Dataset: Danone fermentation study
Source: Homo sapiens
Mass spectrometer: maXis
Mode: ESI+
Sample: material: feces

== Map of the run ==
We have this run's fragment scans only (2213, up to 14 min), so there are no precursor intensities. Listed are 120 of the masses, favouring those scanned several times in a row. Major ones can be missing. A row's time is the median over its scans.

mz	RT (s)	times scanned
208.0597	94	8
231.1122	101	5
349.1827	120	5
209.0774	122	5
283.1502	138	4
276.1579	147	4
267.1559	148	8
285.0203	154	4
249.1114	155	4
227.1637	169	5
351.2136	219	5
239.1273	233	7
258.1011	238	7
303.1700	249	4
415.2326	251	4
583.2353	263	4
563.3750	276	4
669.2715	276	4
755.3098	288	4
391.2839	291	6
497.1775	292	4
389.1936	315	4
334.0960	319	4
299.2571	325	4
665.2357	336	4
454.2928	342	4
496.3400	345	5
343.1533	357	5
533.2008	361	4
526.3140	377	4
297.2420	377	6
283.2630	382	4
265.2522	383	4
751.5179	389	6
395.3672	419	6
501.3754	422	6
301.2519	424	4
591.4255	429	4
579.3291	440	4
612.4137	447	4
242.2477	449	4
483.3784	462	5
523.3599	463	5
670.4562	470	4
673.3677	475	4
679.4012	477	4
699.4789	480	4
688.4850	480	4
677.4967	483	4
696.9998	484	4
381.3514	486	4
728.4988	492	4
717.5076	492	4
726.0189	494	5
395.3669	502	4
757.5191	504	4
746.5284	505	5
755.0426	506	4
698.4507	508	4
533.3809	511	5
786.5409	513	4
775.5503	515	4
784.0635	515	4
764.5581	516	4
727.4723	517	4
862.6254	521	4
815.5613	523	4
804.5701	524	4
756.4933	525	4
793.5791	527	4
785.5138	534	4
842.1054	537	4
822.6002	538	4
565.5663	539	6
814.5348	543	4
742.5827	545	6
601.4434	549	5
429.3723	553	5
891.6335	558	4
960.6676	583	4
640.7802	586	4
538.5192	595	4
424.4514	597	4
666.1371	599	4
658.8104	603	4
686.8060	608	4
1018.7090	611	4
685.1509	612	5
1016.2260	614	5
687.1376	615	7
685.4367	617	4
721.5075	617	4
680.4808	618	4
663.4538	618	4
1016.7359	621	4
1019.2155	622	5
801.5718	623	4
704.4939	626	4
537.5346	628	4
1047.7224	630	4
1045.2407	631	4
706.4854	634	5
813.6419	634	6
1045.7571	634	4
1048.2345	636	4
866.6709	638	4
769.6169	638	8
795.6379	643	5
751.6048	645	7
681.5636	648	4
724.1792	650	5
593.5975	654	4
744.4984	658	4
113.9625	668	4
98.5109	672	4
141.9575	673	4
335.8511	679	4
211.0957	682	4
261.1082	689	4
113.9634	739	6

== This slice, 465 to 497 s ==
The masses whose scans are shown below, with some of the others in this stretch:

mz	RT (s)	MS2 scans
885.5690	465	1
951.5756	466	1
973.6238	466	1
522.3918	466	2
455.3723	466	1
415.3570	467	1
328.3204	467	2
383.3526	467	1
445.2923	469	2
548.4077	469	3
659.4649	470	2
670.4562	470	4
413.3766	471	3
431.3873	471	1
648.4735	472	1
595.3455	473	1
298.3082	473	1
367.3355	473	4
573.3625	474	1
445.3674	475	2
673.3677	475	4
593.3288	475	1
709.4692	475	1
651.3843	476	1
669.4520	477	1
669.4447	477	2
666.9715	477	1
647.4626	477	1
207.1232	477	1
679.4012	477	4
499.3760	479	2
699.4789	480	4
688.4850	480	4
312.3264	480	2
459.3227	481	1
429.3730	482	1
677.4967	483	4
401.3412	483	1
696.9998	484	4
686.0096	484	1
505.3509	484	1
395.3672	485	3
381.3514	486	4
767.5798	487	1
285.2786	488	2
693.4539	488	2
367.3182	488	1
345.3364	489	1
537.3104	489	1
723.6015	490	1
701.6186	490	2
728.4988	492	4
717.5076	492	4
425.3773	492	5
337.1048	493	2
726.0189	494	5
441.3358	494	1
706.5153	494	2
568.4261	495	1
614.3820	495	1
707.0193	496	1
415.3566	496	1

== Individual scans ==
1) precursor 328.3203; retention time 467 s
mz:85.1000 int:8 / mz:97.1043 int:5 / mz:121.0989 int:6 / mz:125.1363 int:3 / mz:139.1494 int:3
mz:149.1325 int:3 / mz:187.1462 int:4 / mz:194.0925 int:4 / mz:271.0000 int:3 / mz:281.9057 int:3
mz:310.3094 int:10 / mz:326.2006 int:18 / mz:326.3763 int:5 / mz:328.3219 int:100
Losses from the precursor: H2O to 310.3094. No formula scored well. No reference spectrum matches.

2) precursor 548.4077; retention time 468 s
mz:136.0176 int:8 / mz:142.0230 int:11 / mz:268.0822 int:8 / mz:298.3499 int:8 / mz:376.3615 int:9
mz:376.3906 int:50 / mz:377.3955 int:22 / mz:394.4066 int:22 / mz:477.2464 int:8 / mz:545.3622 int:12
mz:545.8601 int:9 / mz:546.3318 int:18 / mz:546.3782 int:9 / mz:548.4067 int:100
Ion formula probably C29H59NO6P+. This spectrum alone may not be enough to confirm it.

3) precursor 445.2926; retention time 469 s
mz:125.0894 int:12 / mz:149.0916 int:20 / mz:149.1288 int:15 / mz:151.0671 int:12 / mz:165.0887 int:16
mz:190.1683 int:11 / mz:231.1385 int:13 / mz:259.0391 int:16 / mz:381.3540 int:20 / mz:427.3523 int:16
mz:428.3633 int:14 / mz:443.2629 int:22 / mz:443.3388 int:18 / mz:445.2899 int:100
Ion formula probably C25H42NaO5+. Another ion of the same compound would help confirm this.

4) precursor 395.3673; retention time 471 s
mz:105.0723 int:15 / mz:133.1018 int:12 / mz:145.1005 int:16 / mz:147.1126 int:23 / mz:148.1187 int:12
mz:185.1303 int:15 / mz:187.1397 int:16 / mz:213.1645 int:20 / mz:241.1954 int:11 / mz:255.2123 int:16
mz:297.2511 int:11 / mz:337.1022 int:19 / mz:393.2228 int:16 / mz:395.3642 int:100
Ion formula probably C29H47+. This scan alone may not settle the call.

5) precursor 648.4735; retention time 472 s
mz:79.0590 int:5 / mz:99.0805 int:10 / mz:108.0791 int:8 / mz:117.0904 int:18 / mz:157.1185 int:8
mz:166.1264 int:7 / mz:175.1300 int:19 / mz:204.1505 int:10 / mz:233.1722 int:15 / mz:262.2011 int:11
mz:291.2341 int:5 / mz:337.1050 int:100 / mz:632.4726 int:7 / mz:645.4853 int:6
Fragments with one fitting formula: 117.0904 C6H13O2+, 99.0805 C6H11O+. No formula scored well. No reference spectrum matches.

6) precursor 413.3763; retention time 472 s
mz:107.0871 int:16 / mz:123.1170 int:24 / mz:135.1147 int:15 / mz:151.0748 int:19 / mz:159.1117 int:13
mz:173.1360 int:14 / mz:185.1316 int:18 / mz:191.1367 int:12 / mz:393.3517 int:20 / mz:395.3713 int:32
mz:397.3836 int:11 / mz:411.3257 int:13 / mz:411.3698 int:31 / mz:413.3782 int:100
Fragments with one fitting formula: 159.1117 C7H15N2O2+, 151.0748 C9H11O2+. No formula scored well. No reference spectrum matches.

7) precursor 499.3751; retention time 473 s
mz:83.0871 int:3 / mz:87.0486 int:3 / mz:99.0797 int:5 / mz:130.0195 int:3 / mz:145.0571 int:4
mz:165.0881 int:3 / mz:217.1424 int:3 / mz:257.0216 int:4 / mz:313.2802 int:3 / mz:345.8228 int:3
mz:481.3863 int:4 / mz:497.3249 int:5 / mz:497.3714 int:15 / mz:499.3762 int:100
Fragments with one fitting formula: 99.0797 C6H11O+. No formula scored well. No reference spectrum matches.

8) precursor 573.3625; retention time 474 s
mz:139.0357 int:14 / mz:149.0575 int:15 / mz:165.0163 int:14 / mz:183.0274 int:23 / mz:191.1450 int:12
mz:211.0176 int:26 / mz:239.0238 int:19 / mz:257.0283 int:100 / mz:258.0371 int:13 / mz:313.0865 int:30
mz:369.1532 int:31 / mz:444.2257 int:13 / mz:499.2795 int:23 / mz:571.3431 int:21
No formula scored well. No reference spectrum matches.

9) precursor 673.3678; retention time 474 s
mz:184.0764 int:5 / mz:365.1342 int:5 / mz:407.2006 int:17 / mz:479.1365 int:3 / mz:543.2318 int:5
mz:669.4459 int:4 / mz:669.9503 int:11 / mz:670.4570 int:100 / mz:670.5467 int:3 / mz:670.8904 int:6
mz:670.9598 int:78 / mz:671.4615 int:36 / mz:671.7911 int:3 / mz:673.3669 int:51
Ion formula probably C39H54NaO8+. Another ion of the same compound would help confirm this. Some main peaks are unassigned, so the spectrum may be mixed.

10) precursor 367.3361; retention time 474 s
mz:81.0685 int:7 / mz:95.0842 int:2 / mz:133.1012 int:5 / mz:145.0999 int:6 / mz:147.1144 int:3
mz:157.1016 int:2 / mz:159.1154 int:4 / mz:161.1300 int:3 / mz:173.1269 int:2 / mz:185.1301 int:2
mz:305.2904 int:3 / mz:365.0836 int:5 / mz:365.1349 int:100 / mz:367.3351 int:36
Composition C27H43+; not identified further. This scan alone may not settle the call. Some main peaks are unassigned, so the spectrum may be mixed.

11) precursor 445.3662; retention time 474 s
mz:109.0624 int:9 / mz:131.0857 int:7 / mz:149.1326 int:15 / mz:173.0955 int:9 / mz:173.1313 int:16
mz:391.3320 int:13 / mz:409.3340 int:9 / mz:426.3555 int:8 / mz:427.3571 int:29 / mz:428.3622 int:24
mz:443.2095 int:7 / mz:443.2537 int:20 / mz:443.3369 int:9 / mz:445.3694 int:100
Losses from the precursor: 3 H2O to 391.3320. Fragments with one fitting formula: 173.1313 C13H17+. No formula scored well. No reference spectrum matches.

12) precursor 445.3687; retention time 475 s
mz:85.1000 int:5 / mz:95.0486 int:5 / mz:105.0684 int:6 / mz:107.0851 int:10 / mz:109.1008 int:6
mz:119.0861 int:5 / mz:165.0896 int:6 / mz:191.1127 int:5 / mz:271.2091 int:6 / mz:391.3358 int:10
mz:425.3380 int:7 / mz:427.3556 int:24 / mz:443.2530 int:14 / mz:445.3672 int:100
Composition C29H49O3+; not identified further. This scan alone may not settle the call.

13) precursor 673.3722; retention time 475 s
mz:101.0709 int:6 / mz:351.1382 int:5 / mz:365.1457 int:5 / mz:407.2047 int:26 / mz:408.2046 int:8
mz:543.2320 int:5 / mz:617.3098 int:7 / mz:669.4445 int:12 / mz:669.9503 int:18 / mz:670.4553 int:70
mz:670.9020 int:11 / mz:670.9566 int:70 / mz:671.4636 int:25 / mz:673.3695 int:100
Ion formula probably C39H54NaO8+. Another ion of the same compound would help confirm this. Some main peaks are unassigned, so the spectrum may be mixed.

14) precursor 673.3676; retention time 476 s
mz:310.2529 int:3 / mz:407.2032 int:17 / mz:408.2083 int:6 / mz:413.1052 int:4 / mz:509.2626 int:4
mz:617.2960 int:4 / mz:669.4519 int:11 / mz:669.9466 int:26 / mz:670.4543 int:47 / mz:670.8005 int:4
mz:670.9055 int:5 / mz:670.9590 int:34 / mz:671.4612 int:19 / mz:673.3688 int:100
Ion formula probably C39H54NaO8+. Another ion of the same compound would help confirm this. Some main peaks are unassigned, so the spectrum may be mixed.

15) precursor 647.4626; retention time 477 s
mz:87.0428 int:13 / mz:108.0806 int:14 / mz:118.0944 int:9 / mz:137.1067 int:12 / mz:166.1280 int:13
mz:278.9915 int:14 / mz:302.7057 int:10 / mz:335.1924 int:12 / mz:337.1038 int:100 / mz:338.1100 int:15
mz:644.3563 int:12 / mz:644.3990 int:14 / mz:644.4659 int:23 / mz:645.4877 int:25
Fragments with one fitting formula: 137.1067 C8H13N2+, 108.0806 C7H10N+. No formula scored well. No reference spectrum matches.

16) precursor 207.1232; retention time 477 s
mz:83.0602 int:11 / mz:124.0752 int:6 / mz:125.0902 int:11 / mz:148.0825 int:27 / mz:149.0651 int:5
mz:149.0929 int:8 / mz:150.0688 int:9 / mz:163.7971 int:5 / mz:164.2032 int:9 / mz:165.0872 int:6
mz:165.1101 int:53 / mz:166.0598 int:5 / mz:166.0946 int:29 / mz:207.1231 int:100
Ion formula probably C10H15N4O+. This scan alone may not settle the call. Some main peaks are unassigned, so the spectrum may be mixed.

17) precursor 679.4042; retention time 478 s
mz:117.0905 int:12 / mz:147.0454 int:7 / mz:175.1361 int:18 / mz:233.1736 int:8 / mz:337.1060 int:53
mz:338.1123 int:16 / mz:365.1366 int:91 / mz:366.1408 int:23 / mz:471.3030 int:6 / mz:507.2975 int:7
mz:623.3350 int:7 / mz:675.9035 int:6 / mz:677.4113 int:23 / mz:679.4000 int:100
Ion formula probably C37H59O11+. This scan alone may not settle the call. (p = 0.78).
Annotated peaks:
- m/z 679.4000 precursor
- m/z 365.1366 C22H21O5+
- m/z 337.1060 C20H17O5+
- m/z 233.1736 C12H25O4+
- m/z 117.0905 C6H13O2+

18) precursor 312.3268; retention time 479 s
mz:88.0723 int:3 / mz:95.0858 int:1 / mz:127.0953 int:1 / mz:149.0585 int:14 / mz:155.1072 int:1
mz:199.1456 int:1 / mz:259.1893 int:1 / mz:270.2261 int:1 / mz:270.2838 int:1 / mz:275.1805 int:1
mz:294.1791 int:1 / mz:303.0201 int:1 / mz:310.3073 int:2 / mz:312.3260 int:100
Composition C20H42NO+; not identified further. This scan alone may not settle the call.

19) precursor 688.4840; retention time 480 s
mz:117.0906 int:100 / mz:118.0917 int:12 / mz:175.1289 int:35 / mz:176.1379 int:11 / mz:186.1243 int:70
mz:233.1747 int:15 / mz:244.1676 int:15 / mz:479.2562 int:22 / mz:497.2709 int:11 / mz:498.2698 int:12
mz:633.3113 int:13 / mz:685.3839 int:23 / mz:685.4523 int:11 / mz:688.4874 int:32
Ion formula probably C33H70NO13+. This spectrum alone may not be enough to confirm it.

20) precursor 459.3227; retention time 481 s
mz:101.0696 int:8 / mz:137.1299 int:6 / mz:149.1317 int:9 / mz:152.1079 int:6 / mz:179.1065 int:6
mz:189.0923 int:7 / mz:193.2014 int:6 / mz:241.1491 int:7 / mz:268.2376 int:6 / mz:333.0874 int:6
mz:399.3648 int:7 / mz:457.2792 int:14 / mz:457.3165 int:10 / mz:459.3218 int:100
Composition C30H44NaO2+; not identified further. Another ion of the same compound would help confirm this.

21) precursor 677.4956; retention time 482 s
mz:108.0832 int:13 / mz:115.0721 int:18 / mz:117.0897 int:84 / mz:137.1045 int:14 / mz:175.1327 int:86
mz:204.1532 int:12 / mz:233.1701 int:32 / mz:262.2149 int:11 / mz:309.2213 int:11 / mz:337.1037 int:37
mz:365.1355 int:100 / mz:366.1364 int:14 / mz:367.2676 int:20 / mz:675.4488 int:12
Ion formula probably C40H69O8+. This scan alone may not settle the call.

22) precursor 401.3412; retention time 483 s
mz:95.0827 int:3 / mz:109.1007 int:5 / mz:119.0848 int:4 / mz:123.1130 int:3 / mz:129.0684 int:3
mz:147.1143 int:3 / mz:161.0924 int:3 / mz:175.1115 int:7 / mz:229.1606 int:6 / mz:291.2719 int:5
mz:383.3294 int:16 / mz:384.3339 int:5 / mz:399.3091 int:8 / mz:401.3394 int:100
Composition C27H45O2+; not identified further.

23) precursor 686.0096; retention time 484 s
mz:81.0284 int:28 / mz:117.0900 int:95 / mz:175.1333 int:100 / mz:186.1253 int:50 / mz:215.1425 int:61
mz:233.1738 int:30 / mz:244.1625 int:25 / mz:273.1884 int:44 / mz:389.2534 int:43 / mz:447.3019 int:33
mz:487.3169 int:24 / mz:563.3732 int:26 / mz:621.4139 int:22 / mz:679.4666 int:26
Fragments with one fitting formula: 117.0900 C6H13O2+. No formula scored well. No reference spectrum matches.

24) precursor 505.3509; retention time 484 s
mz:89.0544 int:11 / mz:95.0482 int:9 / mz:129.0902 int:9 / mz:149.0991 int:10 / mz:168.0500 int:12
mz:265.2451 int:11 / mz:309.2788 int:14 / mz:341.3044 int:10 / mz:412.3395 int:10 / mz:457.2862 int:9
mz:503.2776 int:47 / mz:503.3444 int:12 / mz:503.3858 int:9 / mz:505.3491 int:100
Ion formula probably C28H50NaO6+. This scan alone may not settle the call.

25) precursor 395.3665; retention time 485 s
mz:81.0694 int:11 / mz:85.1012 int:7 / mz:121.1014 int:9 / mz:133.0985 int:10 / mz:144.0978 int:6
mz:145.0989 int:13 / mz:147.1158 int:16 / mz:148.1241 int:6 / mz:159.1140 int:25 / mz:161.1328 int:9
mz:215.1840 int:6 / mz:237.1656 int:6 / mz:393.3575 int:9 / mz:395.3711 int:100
Fragments with one fitting formula: 147.1158 C11H15+, 85.1012 C6H13+, 81.0694 C6H9+. No formula scored well. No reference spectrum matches.

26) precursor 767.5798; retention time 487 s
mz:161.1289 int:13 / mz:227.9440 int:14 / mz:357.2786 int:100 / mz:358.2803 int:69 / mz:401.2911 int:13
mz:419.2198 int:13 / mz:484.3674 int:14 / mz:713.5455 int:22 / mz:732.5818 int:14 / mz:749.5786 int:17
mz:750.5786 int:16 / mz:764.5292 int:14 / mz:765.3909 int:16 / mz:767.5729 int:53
Composition C48H79O7+; not identified further. This scan alone may not settle the call.

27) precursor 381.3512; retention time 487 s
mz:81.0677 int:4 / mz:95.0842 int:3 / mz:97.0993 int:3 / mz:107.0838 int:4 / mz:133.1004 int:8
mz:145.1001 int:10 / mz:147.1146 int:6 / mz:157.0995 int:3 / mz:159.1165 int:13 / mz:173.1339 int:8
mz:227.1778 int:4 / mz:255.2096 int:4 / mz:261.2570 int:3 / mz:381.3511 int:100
Ion formula probably C28H45+. (p = 0.67).
Annotated peaks:
- m/z 381.3511 precursor
- m/z 261.2570 C19H33+
- m/z 255.2096 C19H27+
- m/z 227.1778 C17H23+
- m/z 159.1165 C12H15+
- m/z 157.0995 C12H13+
- m/z 145.1001 C11H13+
- m/z 133.1004 C10H13+
- m/z 95.0842 C7H11+

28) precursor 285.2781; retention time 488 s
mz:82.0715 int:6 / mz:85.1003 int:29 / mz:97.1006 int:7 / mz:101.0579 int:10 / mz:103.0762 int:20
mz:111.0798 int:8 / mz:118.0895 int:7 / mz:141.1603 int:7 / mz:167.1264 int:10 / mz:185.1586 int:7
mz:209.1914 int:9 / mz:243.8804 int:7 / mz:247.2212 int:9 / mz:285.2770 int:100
Ion C18H37O2+, likely [M+H]+ of C18H36O2; structure open.

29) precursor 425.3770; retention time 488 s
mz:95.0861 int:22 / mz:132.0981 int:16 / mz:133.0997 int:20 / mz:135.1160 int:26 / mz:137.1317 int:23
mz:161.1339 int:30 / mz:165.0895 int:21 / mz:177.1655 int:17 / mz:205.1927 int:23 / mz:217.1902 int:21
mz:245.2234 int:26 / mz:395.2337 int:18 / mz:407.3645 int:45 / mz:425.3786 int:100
Losses from the precursor: H2O to 407.3645. Fragments with one fitting formula: 137.1317 C10H17+, 135.1160 C10H15+, 133.0997 C10H13+. No formula scored well. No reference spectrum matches.

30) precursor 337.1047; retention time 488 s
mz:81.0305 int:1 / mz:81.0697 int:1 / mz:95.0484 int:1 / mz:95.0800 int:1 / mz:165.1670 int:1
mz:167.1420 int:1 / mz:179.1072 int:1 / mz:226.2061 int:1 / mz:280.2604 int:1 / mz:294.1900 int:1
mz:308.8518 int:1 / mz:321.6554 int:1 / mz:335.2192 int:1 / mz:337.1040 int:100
Ion formula probably C18H18NaO5+. This scan alone may not settle the call.

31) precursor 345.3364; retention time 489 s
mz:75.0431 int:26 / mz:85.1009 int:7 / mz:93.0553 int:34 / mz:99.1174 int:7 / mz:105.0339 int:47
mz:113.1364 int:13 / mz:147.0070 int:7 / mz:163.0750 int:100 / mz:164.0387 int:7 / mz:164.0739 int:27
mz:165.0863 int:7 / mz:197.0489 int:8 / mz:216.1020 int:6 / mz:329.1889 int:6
Ion formula probably C21H45O3+.

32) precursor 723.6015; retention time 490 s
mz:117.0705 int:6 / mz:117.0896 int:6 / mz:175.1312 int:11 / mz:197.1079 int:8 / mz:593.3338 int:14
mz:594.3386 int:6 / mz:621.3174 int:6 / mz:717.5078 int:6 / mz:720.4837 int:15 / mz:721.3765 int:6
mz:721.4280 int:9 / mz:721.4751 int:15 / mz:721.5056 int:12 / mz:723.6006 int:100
Ion formula probably C44H80N2NaO4+. Another ion of the same compound would help confirm this.

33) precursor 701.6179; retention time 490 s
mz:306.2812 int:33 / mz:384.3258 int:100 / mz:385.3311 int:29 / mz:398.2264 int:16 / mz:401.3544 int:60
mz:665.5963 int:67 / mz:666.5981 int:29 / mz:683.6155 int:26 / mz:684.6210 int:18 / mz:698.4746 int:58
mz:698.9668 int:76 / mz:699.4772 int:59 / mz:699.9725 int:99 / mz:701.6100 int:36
Ion formula probably C44H81N2O4+. This scan alone may not settle the call.

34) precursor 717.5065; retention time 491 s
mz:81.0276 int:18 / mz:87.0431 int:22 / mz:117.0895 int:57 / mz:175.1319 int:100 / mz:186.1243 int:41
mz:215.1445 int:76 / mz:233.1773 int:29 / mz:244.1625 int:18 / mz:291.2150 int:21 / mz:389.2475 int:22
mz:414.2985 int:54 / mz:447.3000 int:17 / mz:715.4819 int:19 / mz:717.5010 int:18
Fragments with one fitting formula: 87.0431 C4H7O2+. No formula scored well. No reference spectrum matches.

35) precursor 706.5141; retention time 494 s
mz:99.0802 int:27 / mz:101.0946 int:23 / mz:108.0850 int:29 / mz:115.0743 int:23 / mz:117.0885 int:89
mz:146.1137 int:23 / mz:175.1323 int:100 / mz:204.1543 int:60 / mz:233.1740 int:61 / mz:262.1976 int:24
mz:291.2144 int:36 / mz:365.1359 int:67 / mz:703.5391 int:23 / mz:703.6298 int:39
Fragments with one fitting formula: 115.0743 C6H11O2+, 99.0802 C6H11O+. No formula scored well. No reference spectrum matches.

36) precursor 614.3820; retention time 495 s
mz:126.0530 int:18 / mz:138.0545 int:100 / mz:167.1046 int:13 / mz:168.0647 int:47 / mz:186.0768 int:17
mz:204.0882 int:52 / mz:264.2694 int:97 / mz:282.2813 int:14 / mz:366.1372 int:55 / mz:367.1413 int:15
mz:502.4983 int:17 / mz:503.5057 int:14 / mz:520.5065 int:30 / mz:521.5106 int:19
Fragments with one fitting formula: 168.0647 C8H10NO3+, 138.0545 C7H8NO2+. No formula scored well. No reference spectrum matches.

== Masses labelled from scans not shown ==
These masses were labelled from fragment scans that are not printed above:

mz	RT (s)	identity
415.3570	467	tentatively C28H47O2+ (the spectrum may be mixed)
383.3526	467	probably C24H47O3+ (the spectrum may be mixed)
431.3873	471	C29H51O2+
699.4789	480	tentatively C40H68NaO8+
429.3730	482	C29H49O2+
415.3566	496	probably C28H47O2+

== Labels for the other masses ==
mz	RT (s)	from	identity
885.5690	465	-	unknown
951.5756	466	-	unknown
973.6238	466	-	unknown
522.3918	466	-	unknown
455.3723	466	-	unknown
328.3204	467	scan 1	unknown
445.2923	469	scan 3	tentatively C25H42NaO5+
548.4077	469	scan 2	tentatively C29H59NO6P+
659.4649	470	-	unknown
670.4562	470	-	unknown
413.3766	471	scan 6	unknown
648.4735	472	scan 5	unknown
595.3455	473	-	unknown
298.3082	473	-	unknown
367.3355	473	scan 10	probably C27H43+ (the spectrum may be mixed)
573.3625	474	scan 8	unknown
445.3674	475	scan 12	probably C29H49O3+
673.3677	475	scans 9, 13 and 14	tentatively C39H54NaO8+ (the spectrum may be mixed)
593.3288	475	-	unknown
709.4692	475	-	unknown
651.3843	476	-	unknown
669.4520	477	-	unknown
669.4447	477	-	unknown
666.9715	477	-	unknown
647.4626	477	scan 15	unknown
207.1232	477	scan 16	tentatively C10H15N4O+ (the spectrum may be mixed)
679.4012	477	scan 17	tentatively C37H59O11+
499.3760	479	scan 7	unknown
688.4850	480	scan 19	tentatively C33H70NO13+
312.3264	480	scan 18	probably C20H42NO+
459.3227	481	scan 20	probably C30H44NaO2+
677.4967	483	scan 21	tentatively C40H69O8+
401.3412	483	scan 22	probably C27H45O2+
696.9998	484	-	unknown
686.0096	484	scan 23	unknown
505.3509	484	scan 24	tentatively C28H50NaO6+
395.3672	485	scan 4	tentatively C29H47+
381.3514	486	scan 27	tentatively C28H45+
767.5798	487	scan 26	probably C48H79O7+
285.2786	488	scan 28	probably C18H36O2 [M+H]+
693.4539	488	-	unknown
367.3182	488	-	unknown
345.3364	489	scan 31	tentatively C21H45O3+
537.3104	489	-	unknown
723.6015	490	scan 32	tentatively C44H80N2NaO4+
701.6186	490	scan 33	tentatively C44H81N2O4+
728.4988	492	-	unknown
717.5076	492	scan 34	unknown
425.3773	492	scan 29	unknown
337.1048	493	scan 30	tentatively C18H18NaO5+
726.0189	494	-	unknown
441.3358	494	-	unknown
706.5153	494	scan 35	unknown
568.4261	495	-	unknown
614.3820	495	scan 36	unknown
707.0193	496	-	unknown